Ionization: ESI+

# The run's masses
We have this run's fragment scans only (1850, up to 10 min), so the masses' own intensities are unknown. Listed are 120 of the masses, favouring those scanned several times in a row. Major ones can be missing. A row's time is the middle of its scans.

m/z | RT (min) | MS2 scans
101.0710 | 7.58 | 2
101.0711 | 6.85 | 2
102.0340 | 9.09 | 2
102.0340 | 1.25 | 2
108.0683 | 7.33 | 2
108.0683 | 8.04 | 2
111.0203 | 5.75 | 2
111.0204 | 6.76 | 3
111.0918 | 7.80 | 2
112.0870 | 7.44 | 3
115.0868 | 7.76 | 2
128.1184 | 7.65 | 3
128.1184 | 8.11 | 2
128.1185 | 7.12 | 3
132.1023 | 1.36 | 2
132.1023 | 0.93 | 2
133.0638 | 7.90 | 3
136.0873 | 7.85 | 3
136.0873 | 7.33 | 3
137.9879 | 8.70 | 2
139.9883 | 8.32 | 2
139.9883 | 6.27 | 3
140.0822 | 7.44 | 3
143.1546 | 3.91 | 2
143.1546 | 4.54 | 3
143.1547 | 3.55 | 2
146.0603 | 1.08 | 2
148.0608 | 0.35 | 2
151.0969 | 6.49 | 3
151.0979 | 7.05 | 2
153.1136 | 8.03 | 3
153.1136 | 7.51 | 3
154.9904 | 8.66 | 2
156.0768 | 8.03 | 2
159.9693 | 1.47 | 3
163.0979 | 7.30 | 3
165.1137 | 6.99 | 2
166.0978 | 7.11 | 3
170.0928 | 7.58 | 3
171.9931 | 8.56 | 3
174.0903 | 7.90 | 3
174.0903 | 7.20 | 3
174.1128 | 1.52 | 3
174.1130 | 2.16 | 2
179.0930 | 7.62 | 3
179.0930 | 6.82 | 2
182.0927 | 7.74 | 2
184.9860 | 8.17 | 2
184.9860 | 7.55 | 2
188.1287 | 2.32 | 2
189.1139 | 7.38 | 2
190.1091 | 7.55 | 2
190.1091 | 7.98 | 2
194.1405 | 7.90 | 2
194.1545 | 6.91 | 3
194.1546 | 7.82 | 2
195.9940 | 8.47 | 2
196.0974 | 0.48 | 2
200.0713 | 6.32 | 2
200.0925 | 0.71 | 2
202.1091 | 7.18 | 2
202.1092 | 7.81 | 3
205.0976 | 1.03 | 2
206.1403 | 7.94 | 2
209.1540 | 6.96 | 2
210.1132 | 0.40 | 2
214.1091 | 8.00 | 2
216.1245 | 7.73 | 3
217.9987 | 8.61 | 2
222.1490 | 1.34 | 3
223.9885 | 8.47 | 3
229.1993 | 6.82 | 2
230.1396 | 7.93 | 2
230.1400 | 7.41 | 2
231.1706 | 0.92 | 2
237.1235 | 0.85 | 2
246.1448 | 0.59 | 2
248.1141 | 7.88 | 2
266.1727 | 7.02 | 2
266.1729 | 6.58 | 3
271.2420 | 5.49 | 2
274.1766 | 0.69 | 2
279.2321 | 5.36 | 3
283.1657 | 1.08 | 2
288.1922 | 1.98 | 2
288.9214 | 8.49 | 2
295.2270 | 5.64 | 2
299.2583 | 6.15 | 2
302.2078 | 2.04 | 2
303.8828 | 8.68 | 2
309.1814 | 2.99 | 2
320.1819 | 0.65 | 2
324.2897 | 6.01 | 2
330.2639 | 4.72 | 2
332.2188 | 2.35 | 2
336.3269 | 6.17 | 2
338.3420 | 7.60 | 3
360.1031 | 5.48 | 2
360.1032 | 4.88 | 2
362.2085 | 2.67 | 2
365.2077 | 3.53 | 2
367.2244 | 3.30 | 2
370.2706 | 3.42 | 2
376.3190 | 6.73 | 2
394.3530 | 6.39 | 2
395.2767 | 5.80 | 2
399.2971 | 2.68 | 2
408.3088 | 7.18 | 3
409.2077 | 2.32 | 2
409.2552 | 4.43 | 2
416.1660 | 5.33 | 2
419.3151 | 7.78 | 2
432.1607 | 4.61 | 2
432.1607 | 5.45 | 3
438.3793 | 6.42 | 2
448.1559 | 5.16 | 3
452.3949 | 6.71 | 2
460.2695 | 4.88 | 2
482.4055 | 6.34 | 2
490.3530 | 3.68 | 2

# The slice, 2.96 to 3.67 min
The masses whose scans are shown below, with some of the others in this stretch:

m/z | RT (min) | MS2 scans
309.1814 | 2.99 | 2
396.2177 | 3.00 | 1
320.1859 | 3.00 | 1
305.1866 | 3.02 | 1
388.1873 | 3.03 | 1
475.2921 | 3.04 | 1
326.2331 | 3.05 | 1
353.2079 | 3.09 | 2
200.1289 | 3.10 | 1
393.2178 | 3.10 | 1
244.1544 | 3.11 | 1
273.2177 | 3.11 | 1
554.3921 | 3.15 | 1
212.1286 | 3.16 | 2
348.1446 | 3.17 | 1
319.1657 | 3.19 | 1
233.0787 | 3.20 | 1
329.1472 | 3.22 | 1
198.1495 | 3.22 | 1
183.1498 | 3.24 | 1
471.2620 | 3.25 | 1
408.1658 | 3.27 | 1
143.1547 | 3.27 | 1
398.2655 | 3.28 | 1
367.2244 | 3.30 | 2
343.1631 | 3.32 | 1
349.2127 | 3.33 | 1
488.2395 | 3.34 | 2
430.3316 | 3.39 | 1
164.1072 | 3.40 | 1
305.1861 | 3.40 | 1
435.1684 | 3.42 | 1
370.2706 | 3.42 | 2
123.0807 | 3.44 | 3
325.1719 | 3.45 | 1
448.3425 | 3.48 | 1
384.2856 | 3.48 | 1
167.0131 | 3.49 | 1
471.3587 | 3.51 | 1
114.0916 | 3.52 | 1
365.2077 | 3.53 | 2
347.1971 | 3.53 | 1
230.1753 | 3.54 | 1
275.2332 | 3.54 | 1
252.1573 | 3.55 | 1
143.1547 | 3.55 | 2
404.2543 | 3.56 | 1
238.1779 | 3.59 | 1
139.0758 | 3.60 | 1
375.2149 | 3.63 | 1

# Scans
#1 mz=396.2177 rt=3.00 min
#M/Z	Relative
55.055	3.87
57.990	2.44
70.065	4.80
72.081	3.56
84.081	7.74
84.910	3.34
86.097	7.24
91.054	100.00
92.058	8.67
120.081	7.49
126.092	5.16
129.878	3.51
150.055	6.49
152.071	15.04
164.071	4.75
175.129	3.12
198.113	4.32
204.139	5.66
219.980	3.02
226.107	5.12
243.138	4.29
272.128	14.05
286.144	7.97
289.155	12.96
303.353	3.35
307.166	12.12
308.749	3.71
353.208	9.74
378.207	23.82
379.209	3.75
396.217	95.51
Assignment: Tentative composition C24H30NO4+. Estimated probability 0.77.
Peak formulas, by exact mass:
396.217 precursor
378.207 C24H28NO3+ loss of H2O
286.144 C17H20NO3+
272.128 C16H18NO3+
243.138 C16H19O2+
226.107 C11H16NO4+
204.139 C13H18NO+
198.113 C10H16NO3+
164.071 C9H10NO2+
152.071 C8H10NO2+
150.055 C8H8NO2+
126.092 C7H12NO+
120.081 C8H10N+
91.054 C7H7+
86.097 C5H12N+
84.081 C5H10N+
70.065 C4H8N+

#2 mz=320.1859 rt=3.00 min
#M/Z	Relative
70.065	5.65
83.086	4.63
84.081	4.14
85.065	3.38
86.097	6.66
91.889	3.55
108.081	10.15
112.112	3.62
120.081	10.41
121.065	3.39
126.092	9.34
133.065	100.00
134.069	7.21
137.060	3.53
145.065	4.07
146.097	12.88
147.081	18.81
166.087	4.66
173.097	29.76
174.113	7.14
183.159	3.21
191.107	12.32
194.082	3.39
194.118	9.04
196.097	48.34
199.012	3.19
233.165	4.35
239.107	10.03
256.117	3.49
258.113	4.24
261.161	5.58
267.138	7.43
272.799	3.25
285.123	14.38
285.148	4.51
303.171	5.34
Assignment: Composition C18H26NO4+; not identified further. Estimated probability 1.00.
Peak formulas, by exact mass:
285.148 C18H21O3+ loss of H2O + NH3
267.138 C18H19O2+ loss of 2 H2O + NH3
258.113 C15H16NO3+
239.107 C16H15O2+
196.097 C10H14NO3+
194.118 C11H16NO2+
191.107 C12H15O2+
174.113 C8H16NO3+
173.097 C12H13O+
166.087 C9H12NO2+
147.081 C10H11O+
145.065 C10H9O+
133.065 C9H9O+
83.086 C6H11+

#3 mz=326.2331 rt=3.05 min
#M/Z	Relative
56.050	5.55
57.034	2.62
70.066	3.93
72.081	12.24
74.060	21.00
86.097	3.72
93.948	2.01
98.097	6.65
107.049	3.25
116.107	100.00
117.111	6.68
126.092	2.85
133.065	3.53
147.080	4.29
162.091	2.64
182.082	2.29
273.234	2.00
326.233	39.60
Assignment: Bisoprolol, C18H31NO4, [M+H]+, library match (level 2). SMILES c1cc(COCCOC(C)C)ccc1OCC(O)CNC(C)C. Belongs to Benzene and substituted derivatives.
Peak formulas, by exact mass:
326.233 precursor
162.091 C10H12NO+
147.080 C10H11O+
133.065 C9H9O+
116.107 C6H14NO+ (piece *CC(O)CNC(C)C)
107.049 C7H7O+ hydroxybenzyl
98.097 C6H12N+
74.060 C3H8NO+
72.081 C4H10N+ (piece *CNC(C)C)
56.050 C3H6N+

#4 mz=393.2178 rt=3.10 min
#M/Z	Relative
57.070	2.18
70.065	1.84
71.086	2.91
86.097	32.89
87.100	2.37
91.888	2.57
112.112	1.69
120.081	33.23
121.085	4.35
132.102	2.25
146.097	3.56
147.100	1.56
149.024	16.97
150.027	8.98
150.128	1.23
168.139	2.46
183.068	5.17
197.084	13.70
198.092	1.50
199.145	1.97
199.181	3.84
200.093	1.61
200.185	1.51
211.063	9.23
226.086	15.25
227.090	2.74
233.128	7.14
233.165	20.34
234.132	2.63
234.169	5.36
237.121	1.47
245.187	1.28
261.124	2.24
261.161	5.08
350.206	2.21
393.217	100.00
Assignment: Tentative composition C24H29N2O3+. Estimated probability 0.50.
Peak formulas, by exact mass:
393.217 precursor
261.161 C15H21N2O2+
261.124 C14H17N2O3+
233.165 C14H21N2O+
233.128 C13H17N2O2+
226.086 C14H12NO2+
211.063 C13H9NO2+•
199.145 C10H19N2O2+
198.092 C13H12NO+
197.084 C13H11NO+•
183.068 C12H9NO+•
168.139 C10H18NO+
149.024 C8H5O3+
146.097 C10H12N+
132.102 C6H14NO2+
120.081 C8H10N+
112.112 C7H14N+
86.097 C5H12N+
71.086 C5H11+
70.065 C4H8N+
57.070 C4H9+

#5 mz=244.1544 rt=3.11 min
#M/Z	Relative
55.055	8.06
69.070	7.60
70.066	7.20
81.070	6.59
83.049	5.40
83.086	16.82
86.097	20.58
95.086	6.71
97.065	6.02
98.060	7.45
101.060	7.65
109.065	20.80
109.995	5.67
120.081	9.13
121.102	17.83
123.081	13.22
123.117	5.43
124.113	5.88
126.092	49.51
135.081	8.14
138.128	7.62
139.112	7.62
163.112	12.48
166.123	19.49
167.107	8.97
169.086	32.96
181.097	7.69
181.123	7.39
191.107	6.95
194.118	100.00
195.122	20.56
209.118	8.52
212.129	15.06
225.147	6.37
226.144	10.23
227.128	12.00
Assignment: Composition C12H22NO4+; not identified further. Estimated probability 0.99.
Peak formulas, by exact mass:
227.128 C12H19O4+ loss of NH3
226.144 C12H20NO3+ loss of H2O
212.129 C11H18NO3+ loss of CH4O
209.118 C12H17O3+ loss of H2O + NH3
194.118 C11H16NO2+
191.107 C12H15O2+ loss of 2 H2O + NH3
181.123 C11H17O2+ loss of CH5NO2
169.086 C9H13O3+ loss of C3H9NO
167.107 C10H15O2+ loss of C2H7NO2
166.123 C10H16NO+ loss of C2H6O3
163.112 C11H15O+
139.112 C9H15O+
138.128 C9H16N+
135.081 C9H11O+
126.092 C7H12NO+
124.113 C8H14N+
123.117 C9H15+
123.081 C8H11O+
121.102 C9H13+
120.081 C8H10N+
109.065 C7H9O+
101.060 C5H9O2+
98.060 C5H8NO+
97.065 C6H9O+
95.086 C7H11+
86.097 C5H12N+
83.086 C6H11+
83.049 C5H7O+
81.070 C6H9+
70.066 C4H8N+
69.070 C5H9+
55.055 C4H7+

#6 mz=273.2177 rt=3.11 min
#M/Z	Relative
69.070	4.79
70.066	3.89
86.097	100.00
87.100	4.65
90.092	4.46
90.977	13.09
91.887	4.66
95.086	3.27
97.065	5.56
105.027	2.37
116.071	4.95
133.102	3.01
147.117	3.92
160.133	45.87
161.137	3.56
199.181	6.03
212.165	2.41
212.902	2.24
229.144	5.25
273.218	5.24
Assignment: C14H29N2O3+; most likely C14H28N2O3 as [M+H]+. No structure assigned. Estimated probability 0.96. Class: Carboxylic acids and derivatives.
Peak formulas, by exact mass:
273.218 precursor
199.181 C11H23N2O+ loss of C3H6O2
160.133 C8H18NO2+
116.071 C5H10NO2+
97.065 C6H9O+
90.092 C4H12NO+
86.097 C5H12N+
69.070 C5H9+

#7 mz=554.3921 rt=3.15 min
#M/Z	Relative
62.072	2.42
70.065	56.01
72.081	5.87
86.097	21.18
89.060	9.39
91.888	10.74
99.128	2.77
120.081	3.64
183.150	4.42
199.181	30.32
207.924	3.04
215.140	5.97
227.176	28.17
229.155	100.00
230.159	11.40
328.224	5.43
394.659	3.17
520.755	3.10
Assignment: C28H52N5O6+; most likely C28H51N5O6 as [M+H]+. No structure assigned. Estimated probability 0.95. Class: Polypeptides.
Peak formulas, by exact mass:
328.224 C16H30N3O4+
229.155 C11H21N2O3+
227.176 C12H23N2O2+
215.140 C10H19N2O3+
199.181 C11H23N2O+
183.150 C10H19N2O+
86.097 C5H12N+
72.081 C4H10N+
70.065 C4H8N+

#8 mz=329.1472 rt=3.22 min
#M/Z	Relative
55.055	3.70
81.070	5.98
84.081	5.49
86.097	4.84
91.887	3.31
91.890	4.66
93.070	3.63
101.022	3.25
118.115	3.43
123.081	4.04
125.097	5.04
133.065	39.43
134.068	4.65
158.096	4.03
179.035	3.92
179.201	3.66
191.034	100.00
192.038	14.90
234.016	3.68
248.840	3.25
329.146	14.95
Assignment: Composition C16H22N2NaO4+; not identified further. This ion alone may not settle the call. Estimated probability 0.96.
Peak formulas, by exact mass:
329.146 precursor
191.034 C10H7O4+
158.096 C11H12N+
133.065 C9H9O+
125.097 C8H13O+
123.081 C8H11O+
86.097 C5H12N+
84.081 C5H10N+
81.070 C6H9+

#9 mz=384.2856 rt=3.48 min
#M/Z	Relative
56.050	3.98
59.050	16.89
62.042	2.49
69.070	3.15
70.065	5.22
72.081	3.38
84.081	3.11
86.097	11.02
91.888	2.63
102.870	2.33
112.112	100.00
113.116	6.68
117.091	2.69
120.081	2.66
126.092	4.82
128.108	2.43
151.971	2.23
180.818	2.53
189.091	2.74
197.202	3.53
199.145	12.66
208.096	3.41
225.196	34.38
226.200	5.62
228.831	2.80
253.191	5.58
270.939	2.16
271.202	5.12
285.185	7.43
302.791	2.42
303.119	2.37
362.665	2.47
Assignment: C20H38N3O4+; most likely C20H37N3O4 as [M+H]+. No structure assigned. Estimated probability 0.81.
Peak formulas, by exact mass:
271.202 C14H27N2O3+
253.191 C14H25N2O2+
225.196 C13H25N2O+
199.145 C10H19N2O2+
126.092 C7H12NO+
112.112 C7H14N+
86.097 C5H12N+
70.065 C4H8N+
59.050 C3H7O+

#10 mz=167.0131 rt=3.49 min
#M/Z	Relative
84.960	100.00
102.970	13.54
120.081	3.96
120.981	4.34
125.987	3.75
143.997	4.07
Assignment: Reads as inorganic or metal-containing ion. Estimated probability 0.80.

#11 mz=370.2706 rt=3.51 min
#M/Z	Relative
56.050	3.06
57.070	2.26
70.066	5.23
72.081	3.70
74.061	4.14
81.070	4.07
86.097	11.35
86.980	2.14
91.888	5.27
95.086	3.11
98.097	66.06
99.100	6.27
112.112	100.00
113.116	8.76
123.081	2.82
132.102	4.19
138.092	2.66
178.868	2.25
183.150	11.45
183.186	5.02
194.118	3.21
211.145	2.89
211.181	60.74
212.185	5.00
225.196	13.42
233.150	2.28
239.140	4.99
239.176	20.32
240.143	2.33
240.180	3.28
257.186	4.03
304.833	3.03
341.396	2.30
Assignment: C19H36N3O4+; most likely C19H35N3O4 as [M+H]+. No structure assigned. Estimated probability 0.74. Class: Carboxylic acids and derivatives.
Peak formulas, by exact mass:
257.186 C13H25N2O3+
239.176 C13H23N2O2+
239.140 C12H19N2O3+
225.196 C13H25N2O+
211.181 C12H23N2O+
183.186 C11H23N2+
183.150 C10H19N2O+
132.102 C6H14NO2+
112.112 C7H14N+
98.097 C6H12N+
86.097 C5H12N+
81.070 C6H9+
74.061 C3H8NO+
70.066 C4H8N+

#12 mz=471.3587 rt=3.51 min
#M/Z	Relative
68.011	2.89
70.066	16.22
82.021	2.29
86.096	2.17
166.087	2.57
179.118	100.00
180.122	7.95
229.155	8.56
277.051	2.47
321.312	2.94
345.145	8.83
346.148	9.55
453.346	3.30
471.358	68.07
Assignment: Tentative composition C29H47N2O3+. This ion alone may not settle the call. Estimated probability 0.80.
Peak formulas, by exact mass:
471.358 precursor
229.155 C11H21N2O3+
179.118 C10H15N2O+
70.066 C4H8N+

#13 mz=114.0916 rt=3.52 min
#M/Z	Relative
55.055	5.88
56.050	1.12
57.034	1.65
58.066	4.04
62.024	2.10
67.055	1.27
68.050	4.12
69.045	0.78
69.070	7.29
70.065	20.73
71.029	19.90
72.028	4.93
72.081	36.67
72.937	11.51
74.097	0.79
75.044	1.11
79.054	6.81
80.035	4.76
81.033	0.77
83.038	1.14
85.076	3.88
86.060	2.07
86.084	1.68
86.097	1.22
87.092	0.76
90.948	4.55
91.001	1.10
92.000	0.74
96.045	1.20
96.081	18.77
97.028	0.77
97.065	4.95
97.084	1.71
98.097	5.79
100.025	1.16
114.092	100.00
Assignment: C6H12NO+; most likely C6H11NO as [M+H]+. No structure assigned. Estimated probability 0.86.
Peak formulas, by exact mass:
114.092 precursor
97.065 C6H9O+ loss of NH3
96.081 C6H10N+ loss of H2O
86.060 C4H8NO+ loss of C2H4
79.054 C6H7+ loss of H2O + NH3
72.081 C4H10N+ loss of C2H2O
70.065 C4H8N+ loss of C2H4O
69.070 C5H9+ loss of CH3NO
68.050 C4H6N+ loss of C2H6O
58.066 C3H8N+ loss of C3H4O
57.034 C3H5O+ loss of C3H7N
55.055 C4H7+ loss of C2H5NO
Chance of each structure for C6H11NO [M+H]+:
3-iminohexan-2-one, CCCC(=N)C(C)=O (8%)
2-Acetylpyrrolidine, CC(=O)C1CCCN1 (5%)
5-iminohexan-2-one, CC(=N)CCC(C)=O (3%)
something else (84%)

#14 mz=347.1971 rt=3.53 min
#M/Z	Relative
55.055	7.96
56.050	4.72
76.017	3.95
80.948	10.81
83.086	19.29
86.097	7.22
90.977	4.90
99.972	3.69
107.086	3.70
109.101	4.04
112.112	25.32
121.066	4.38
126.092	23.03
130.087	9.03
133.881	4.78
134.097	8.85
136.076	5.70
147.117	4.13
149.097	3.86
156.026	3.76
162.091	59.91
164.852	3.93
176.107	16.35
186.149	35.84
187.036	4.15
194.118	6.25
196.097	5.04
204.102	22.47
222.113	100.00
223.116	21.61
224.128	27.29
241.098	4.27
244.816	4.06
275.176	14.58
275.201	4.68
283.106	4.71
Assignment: Tentative composition C19H27N2O4+. A better scan would help confirm this. Estimated probability 0.73.
Peak formulas, by exact mass:
275.201 C18H27O2+ loss of CN2O2
275.176 C16H23N2O2+ loss of C3H4O2
224.128 C12H18NO3+
222.113 C12H16NO3+
204.102 C12H14NO2+
196.097 C10H14NO3+
194.118 C11H16NO2+
186.149 C10H20NO2+
176.107 C11H14NO+
162.091 C10H12NO+
147.117 C11H15+
136.076 C8H10NO+
134.097 C9H12N+
130.087 C6H12NO2+
126.092 C7H12NO+
121.066 C8H9O+
112.112 C7H14N+
109.101 C8H13+
86.097 C5H12N+
83.086 C6H11+
56.050 C3H6N+
55.055 C4H7+

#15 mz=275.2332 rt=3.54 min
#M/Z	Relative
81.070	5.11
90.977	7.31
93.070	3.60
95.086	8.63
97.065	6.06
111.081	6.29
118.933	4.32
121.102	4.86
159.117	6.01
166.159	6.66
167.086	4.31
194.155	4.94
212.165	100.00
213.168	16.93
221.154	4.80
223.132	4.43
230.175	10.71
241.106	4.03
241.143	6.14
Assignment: Tentative composition C14H31N2O3+. A better scan would help confirm this. Estimated probability 0.84.
Peak formulas, by exact mass:
230.175 C12H24NO3+ loss of C2H7N
212.165 C12H22NO2+
194.155 C12H20NO+
166.159 C11H20N+
121.102 C9H13+
111.081 C7H11O+
97.065 C6H9O+
95.086 C7H11+
81.070 C6H9+

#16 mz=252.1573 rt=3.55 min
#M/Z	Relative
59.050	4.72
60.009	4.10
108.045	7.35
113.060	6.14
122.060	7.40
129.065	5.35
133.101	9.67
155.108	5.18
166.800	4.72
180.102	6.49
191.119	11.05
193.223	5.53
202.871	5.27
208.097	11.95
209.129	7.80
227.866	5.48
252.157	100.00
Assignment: Tentative composition C12H23NNaO3+. A better scan would help confirm this.

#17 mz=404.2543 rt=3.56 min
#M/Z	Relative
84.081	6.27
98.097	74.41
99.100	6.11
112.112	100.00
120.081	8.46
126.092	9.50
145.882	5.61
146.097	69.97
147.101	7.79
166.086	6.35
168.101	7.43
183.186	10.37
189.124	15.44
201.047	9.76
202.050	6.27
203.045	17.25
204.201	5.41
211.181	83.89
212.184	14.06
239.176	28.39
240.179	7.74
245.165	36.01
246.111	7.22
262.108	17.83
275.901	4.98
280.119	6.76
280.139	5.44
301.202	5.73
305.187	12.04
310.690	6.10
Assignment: Low-mass fragments fit 146.097 C10H12N+, 126.092 C7H12NO+, 120.081 C8H10N+, 112.112 C7H14N+, 98.097 C6H12N+, 84.081 C5H10N+. Candidate ion formulas, none certain: C22H34N3O4+, score 0.41.

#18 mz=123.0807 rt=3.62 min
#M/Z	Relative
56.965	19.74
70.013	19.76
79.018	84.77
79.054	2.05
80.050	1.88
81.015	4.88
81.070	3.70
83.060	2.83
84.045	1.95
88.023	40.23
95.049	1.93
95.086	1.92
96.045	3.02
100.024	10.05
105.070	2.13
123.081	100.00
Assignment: C8H11O+; most likely C8H10O as [M+H]+. No structure assigned.

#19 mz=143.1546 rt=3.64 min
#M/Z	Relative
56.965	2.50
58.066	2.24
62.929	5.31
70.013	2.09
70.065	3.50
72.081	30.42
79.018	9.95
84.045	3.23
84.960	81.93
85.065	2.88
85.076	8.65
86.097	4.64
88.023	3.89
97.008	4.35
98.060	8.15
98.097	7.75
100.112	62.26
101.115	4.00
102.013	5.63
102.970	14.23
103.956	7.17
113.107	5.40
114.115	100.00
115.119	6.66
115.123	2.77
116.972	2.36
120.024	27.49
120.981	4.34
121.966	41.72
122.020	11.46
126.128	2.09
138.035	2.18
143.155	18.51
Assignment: C8H19N2+; most likely C8H18N2 as [M+H]+. No structure assigned. Estimated probability 0.74.
Peak formulas, by exact mass:
143.155 precursor
113.107 C6H13N2+ loss of C2H6
100.112 C6H14N+ loss of C2H5N
98.097 C6H12N+ loss of C2H7N
86.097 C5H12N+ loss of C3H7N
85.076 C4H9N2+ loss of C4H10
72.081 C4H10N+ loss of C4H9N

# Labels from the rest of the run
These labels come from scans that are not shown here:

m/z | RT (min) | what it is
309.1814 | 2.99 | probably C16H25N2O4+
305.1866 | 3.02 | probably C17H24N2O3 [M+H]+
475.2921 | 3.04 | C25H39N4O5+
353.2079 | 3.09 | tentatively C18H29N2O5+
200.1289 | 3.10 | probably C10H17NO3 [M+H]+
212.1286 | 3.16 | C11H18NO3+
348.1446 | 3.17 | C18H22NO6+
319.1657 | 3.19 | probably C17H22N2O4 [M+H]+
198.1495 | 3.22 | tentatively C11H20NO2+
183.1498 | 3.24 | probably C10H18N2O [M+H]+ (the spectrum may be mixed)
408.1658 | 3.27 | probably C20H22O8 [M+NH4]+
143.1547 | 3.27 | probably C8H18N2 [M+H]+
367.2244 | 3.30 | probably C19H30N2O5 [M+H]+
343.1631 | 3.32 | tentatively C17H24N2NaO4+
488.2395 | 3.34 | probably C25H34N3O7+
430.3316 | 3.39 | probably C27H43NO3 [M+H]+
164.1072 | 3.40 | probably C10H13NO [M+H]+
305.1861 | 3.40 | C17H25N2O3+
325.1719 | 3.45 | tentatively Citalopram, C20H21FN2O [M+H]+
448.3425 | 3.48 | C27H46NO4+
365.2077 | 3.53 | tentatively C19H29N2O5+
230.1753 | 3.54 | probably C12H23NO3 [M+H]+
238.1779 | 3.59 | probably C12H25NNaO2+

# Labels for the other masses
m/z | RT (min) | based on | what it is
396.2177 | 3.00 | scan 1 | tentatively C24H30NO4+
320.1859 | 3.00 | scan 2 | C18H26NO4+
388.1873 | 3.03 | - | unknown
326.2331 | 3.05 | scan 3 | putatively Bisoprolol, C18H31NO4 [M+H]+
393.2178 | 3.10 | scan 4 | tentatively C24H29N2O3+
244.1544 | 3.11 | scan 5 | C12H22NO4+
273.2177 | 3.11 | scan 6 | probably C14H28N2O3 [M+H]+
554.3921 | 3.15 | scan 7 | probably C28H51N5O6 [M+H]+
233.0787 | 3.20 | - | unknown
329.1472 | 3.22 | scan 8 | probably C16H22N2NaO4+
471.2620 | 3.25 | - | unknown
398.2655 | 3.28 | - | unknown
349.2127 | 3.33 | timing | probably [M+H-H2O]+ of the molecule that gives 367.2244 (C19H30N2O5)
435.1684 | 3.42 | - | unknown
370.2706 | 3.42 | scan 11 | probably C19H35N3O4 [M+H]+
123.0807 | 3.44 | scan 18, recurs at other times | probably C8H10O [M+H]+ (perhaps background, or a peak's tail)
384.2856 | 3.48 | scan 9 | probably C20H37N3O4 [M+H]+
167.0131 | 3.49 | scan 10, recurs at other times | probably an inorganic or metal-containing ion (perhaps background, or a peak's tail)
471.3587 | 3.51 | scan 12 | tentatively C29H47N2O3+
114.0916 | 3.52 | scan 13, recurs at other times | probably C6H11NO [M+H]+ (perhaps background, or a peak's tail)
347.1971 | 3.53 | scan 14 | tentatively C19H27N2O4+
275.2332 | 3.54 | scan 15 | tentatively C14H31N2O3+
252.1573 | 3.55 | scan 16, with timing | probably [M+Na]+ of the molecule that gives 230.1753 (C12H23NO3)
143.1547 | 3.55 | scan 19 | probably C8H18N2 [M+H]+
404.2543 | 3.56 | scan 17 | unknown
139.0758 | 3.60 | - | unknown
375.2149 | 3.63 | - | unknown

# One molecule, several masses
- At 3.30 min, 2 masses probably come from one molecule, C19H30N2O5: 367.2244 [M+H]+ and 349.2127 [M+H-H2O]+.
- At 3.54 min, 2 masses probably come from one molecule, C12H23NO3: 230.1753 [M+H]+ and 252.1573 [M+Na]+.